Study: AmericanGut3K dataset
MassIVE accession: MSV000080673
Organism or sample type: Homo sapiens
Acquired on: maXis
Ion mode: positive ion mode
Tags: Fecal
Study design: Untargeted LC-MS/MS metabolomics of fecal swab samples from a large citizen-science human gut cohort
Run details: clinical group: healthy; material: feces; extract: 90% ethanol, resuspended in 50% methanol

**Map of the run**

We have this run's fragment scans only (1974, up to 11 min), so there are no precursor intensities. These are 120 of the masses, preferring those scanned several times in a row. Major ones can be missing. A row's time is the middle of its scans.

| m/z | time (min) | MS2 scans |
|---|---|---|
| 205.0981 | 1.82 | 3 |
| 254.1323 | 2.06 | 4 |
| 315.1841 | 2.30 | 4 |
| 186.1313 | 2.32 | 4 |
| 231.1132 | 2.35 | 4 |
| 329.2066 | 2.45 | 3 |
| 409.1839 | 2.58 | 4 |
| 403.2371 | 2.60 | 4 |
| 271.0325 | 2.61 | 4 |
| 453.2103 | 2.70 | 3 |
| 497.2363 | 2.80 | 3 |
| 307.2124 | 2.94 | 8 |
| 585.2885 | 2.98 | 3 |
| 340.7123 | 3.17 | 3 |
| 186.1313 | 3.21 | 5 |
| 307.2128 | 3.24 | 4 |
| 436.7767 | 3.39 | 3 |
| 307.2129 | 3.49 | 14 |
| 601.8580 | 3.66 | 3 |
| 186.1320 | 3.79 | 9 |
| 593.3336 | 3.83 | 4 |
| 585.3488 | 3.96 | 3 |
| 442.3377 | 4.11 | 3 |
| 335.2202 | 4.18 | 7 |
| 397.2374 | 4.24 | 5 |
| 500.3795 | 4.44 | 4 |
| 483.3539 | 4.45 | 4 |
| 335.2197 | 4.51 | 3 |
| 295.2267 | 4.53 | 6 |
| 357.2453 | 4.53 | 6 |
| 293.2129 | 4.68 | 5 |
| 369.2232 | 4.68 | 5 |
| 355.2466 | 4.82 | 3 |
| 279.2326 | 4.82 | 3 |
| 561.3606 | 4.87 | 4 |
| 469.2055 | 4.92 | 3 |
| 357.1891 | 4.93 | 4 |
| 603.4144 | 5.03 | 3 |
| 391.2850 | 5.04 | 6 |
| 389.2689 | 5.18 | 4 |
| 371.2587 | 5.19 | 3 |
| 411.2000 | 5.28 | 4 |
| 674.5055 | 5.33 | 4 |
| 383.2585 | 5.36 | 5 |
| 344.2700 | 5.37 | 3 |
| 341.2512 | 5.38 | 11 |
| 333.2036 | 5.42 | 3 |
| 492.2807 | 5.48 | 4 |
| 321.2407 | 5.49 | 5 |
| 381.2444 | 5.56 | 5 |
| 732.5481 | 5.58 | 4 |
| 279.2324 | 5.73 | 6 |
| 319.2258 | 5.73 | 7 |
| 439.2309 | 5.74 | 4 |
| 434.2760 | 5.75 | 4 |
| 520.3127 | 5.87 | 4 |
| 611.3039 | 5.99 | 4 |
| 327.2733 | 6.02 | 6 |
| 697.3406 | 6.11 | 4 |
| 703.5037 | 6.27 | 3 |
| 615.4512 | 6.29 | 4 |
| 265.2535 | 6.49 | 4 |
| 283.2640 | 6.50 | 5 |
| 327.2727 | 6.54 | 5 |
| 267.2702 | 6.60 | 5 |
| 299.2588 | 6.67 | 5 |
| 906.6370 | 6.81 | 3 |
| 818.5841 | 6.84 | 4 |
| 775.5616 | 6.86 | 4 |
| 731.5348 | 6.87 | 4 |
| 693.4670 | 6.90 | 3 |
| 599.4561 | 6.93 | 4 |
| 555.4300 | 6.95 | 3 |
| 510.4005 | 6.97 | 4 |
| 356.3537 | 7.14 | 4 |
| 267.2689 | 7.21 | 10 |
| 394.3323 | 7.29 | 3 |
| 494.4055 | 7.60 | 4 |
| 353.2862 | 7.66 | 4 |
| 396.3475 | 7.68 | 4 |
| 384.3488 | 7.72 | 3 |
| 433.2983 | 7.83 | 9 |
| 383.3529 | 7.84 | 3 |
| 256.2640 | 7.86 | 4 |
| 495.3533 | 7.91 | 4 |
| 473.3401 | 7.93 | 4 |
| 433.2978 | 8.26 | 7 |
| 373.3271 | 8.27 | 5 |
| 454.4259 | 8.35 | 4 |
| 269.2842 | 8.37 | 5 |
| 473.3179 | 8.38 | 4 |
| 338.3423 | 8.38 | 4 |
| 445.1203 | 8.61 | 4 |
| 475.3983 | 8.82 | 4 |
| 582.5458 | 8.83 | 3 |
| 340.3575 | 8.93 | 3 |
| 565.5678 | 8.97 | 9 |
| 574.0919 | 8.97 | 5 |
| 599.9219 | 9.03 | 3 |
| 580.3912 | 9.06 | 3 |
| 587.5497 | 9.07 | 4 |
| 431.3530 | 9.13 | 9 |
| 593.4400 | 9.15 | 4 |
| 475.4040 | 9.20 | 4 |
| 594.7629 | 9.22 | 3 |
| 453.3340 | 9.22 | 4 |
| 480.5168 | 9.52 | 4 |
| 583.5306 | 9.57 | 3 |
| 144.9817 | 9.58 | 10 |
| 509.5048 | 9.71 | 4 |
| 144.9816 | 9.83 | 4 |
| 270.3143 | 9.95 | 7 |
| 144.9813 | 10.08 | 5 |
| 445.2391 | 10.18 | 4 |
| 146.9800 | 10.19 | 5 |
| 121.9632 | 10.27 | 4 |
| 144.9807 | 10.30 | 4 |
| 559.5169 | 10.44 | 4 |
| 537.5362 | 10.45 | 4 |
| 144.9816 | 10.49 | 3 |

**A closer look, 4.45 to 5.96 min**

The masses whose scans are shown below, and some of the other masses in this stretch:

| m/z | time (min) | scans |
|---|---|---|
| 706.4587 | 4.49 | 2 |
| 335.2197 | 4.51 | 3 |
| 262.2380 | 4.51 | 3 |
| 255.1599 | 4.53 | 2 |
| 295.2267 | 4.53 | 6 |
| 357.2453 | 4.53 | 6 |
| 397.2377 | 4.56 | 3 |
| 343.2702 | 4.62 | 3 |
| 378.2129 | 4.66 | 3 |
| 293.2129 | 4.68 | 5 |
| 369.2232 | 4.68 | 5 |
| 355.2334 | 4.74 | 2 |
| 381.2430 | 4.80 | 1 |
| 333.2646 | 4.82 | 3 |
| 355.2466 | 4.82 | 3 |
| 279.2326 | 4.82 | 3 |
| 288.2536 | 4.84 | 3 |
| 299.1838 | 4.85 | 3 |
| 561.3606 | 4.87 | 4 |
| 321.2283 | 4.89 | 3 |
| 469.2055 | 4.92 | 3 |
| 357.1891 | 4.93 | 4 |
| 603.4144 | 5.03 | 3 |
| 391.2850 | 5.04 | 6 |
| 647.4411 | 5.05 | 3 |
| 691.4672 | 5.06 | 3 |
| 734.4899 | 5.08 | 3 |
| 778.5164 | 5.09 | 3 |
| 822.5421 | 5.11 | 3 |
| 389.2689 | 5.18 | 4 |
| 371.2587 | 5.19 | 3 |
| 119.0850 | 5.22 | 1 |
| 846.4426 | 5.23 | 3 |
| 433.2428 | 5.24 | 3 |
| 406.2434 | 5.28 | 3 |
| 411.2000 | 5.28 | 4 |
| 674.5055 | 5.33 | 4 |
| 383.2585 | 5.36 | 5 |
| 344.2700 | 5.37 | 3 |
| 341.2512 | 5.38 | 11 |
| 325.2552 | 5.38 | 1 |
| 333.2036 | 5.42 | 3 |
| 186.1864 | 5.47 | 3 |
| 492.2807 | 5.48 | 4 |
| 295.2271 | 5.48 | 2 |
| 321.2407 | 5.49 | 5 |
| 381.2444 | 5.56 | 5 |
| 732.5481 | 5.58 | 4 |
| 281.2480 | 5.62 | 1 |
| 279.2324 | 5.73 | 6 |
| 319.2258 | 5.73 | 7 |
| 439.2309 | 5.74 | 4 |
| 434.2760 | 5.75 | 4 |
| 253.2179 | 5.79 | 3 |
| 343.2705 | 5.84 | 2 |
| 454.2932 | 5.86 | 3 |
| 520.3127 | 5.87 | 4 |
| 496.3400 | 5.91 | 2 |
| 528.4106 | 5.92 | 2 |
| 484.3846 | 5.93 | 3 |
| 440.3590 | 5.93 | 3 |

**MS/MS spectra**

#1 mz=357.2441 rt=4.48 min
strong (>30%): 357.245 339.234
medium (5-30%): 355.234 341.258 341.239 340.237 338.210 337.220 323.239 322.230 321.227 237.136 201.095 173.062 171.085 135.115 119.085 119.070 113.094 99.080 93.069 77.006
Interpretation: Precursor loses H2O to 339.234. Fragments with one fitting formula: 119.085 C9H11+, 119.070 C5H11O3+.

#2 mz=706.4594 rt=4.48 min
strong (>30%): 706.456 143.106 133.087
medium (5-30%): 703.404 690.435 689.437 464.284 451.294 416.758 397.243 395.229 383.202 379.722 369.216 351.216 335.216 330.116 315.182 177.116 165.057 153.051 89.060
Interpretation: Ion formula probably C32H68NO15+. This scan alone may not settle the call. Confidence 0.80.

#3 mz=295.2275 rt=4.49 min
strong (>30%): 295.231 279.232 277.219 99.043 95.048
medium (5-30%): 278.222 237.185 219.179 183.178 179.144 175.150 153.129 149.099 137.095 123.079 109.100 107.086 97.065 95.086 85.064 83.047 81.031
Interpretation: Fragments with one fitting formula: 107.086 C8H11+, 97.065 C6H9O+, 95.086 C7H11+.

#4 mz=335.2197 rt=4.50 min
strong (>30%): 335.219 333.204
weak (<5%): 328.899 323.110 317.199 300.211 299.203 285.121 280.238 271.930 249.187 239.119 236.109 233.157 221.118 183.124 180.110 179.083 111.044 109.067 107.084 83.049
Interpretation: Ion formula probably C18H32NaO4+. This scan alone may not settle the call.

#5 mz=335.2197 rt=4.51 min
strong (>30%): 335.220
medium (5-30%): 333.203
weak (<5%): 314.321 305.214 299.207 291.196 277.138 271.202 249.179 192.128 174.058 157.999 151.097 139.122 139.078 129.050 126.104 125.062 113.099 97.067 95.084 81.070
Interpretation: Ion formula probably C18H32NaO4+.

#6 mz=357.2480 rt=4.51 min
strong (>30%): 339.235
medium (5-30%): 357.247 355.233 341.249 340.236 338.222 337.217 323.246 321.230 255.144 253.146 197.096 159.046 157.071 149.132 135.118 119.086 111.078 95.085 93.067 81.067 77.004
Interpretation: Fragments with one fitting formula: 149.132 C11H17+, 135.118 C10H15+, 119.086 C9H11+, 95.085 C7H11+.

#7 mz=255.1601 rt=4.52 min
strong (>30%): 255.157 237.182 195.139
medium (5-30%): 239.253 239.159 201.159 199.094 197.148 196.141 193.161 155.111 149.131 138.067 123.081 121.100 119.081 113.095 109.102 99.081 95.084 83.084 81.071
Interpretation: Precursor loses C2H4O2 to 195.139, C6H10O4 to 109.102. Ion formula probably C14H23O4+. This scan alone may not settle the call.

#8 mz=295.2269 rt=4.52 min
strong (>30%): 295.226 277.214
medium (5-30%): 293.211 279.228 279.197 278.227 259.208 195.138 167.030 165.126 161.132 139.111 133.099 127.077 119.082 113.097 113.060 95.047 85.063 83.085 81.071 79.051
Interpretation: The ion is C18H31O3+. This scan alone may not settle the call.

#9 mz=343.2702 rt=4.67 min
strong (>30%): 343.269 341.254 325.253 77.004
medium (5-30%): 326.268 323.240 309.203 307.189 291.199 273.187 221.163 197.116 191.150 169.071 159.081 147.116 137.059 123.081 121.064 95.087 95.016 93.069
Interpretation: Fragments with one fitting formula: 123.081 C8H11O+.

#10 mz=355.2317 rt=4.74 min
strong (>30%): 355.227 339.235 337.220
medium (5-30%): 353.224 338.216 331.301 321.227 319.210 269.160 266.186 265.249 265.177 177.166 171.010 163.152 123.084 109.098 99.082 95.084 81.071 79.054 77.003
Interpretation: Precursor loses H2O to 337.220, 2 H2O to 319.210. Fragments with one fitting formula: 81.071 C6H9+, 79.054 C6H7+. Ranked ion formulas (unconfirmed): C16H35O8+ 0.66; C20H35O3S+ 0.11. Top candidate: [M+H]+ of C16H34O8.

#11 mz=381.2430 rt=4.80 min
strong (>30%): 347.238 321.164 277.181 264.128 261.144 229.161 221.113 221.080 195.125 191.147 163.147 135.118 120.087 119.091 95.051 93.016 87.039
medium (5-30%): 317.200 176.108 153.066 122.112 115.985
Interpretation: Fragments with one fitting formula: 135.118 C10H15+.

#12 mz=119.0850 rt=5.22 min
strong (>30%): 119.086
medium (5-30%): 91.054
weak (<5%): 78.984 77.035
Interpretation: The ion is C9H11+. Confidence 0.95.

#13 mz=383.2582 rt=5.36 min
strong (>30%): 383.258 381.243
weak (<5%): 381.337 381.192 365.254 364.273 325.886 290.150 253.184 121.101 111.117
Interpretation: Ion formula probably C25H35O3+.

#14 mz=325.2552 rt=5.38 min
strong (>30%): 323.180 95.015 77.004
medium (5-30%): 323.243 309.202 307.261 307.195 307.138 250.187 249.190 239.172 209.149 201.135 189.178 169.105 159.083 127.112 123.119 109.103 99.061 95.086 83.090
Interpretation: Fragments with one fitting formula: 95.086 C7H11+.

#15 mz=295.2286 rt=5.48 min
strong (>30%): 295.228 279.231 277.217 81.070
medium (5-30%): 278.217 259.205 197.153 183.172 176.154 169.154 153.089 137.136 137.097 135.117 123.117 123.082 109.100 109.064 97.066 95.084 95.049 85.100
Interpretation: Precursor loses H2O to 277.217. Ion formula probably C18H31O3+. Confidence 0.80.

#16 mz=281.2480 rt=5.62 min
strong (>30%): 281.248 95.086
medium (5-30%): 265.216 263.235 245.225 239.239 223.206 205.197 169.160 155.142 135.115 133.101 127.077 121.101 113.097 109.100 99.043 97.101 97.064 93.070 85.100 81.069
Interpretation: The ion is C18H33O2+. Confidence 1.00.

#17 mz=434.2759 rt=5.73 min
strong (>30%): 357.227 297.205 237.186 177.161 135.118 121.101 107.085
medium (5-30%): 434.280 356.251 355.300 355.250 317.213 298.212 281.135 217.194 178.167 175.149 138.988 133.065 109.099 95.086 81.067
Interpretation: Likely formula C21H36O8 ([M+NH4]+, ion C21H40NO8+). Confidence 0.95. Likely class: Carboxylic acids and derivatives.
Possible structures for C21H36O8 [M+NH4]+ (probability): [7-acetyloxy-4,4-bis(3-acetyloxypropyl)heptyl] acetate, CC(=O)OCCCC(CCCOC(C)=O)(CCCOC(C)=O)CCCOC(C)=O: 7%; [(2S,3S,4R)-2,3,4-triacetyloxytridecyl] acetate, CCCCCCCCCC(OC(C)=O)C(OC(C)=O)C(COC(C)=O)OC(C)=O: 5%; none of these: 88%

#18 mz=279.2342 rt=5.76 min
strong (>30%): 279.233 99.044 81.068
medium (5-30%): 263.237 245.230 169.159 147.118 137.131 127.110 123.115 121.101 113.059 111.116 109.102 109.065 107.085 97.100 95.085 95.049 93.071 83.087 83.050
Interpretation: Fragments with one fitting formula: 169.159 C11H21O+.

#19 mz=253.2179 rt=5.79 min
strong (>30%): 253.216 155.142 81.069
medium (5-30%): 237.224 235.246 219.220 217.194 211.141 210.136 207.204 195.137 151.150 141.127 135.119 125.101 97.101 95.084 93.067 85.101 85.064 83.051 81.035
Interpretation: The ion is C16H29O2+. This scan alone may not settle the call.

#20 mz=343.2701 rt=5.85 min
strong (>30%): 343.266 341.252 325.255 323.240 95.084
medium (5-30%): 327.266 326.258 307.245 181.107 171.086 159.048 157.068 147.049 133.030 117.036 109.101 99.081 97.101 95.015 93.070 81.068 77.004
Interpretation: Fragments with one fitting formula: 171.086 C6H11N4O2+, 109.101 C8H13+, 97.101 C7H13+, 93.070 C7H9+.

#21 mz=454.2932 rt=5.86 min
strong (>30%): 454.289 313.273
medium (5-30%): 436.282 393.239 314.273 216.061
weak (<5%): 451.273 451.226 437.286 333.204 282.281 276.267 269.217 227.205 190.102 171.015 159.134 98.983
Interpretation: [M+H]+ of LPE 16:0, C21H44NO7P (rule-based lipid annotation).

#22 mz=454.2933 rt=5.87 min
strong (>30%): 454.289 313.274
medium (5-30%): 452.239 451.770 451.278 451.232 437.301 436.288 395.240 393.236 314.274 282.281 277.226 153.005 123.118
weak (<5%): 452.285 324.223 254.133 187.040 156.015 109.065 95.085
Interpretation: [M+H]+ of LPE 16:0, C21H44NO7P (rule-based lipid annotation). Branching and the place of the chain on the backbone are not determined.

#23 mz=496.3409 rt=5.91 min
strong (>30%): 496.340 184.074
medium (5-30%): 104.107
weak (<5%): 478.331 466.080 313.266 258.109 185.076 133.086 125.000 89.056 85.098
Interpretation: Level 3: LPC 16:0 | C24H50NO7P | [M+H]+. The spectrum gives chain length, not branching or attachment site.

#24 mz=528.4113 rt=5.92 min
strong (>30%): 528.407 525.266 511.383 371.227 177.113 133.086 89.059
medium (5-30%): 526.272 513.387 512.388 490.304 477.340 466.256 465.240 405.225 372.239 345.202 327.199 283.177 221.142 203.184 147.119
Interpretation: Likely formula C26H54O9 ([M+NH4]+, ion C26H58NO9+). Confidence 0.97. Likely class: Organooxygen compounds.
Possible structures for C26H54O9 [M+NH4]+ (probability): CCCCCCCCCCOCCOCCOCCOCCOCCOCCOCCOCCO: 45%; CC(C)CCCCCCCOCCOCCOCCOCCOCCOCCOCCOCCO: 5%; CCCCCC(CCC)COCCOCCOCCOCCOCCOCCOCCOCCO: 4%; none of these: 46%

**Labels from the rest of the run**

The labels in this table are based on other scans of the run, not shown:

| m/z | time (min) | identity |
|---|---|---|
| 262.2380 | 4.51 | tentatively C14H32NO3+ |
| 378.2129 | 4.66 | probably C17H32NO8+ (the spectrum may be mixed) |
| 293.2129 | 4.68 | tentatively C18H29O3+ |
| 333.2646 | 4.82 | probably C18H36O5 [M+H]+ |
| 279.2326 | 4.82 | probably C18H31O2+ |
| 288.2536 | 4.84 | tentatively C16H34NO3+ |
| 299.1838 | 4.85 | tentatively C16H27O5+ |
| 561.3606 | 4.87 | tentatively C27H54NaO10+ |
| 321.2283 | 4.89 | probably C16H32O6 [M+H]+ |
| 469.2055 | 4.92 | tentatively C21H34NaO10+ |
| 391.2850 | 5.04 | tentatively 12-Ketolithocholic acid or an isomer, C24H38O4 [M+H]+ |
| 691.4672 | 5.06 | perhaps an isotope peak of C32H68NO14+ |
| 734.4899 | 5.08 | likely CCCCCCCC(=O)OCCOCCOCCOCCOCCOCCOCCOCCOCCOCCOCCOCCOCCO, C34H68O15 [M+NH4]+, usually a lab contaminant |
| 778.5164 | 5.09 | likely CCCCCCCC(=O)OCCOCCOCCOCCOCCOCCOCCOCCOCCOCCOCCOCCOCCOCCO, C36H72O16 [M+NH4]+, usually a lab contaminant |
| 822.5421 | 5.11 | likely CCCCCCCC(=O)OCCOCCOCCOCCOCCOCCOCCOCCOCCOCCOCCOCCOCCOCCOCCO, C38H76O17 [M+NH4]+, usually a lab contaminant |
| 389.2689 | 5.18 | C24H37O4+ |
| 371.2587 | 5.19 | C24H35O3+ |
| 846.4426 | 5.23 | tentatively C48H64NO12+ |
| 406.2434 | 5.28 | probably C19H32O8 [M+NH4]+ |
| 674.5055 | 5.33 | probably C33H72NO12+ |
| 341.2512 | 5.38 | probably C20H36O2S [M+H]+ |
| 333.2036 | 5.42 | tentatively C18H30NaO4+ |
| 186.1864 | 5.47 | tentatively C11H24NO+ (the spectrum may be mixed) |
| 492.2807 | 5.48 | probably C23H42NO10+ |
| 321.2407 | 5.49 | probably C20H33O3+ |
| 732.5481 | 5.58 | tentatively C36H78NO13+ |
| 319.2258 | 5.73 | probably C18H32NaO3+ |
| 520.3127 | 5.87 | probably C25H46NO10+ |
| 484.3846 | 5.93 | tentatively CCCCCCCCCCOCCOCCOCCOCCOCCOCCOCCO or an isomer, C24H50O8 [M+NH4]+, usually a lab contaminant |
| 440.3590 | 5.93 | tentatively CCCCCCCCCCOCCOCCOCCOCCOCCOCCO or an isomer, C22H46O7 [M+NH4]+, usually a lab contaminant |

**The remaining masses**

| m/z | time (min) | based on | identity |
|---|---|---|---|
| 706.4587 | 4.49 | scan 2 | tentatively C32H68NO15+ |
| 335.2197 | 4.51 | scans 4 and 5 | tentatively C18H32NaO4+ |
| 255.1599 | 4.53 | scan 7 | tentatively C14H23O4+ |
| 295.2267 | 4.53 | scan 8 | probably C18H31O3+ |
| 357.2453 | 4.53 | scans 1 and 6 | unassigned |
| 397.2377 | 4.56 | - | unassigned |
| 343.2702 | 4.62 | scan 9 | unassigned |
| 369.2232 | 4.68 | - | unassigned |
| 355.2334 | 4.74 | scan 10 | unassigned |
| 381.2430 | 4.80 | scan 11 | unassigned |
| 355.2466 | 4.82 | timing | probably [M+Na]+ of the molecule that gives 333.2646 (C18H36O5) |
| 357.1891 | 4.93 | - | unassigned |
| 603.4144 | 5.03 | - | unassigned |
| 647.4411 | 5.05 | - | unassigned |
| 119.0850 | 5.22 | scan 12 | C9H11+ |
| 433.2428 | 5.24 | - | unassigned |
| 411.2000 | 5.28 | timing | probably [M+Na]+ of the molecule that gives 406.2434 (C19H32O8) |
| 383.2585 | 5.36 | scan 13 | tentatively C25H35O3+ |
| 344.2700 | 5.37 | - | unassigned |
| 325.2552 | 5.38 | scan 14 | unassigned |
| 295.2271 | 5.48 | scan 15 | tentatively C18H31O3+ |
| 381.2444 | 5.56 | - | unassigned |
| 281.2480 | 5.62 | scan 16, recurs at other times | C18H33O2+ (perhaps background, or a peak's tail) |
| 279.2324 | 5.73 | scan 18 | unassigned |
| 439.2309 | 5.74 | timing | probably [M+Na]+ of the molecule that gives 434.2760 (C21H36O8) |
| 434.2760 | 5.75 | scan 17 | probably C21H36O8 [M+NH4]+ |
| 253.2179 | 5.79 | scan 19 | probably C16H29O2+ |
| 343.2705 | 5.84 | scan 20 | unassigned |
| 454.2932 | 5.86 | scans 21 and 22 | LPE 16:0, C21H44NO7P [M+H]+ |
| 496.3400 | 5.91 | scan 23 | LPC 16:0, C24H50NO7P [M+H]+ |
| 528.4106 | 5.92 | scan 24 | probably C26H54O9 [M+NH4]+, in a PEG-type series, so probably a contaminant |

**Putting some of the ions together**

- At 4.82 min, 2 masses probably come from one molecule, C18H36O5: 333.2646 [M+H]+ and 355.2466 [M+Na]+.
- At 5.28 min, 2 masses probably come from one molecule, C19H32O8: 406.2434 [M+NH4]+ and 411.2000 [M+Na]+.
- At 5.75 min, 2 masses probably come from one molecule, C21H36O8: 434.2760 [M+NH4]+ and 439.2309 [M+Na]+.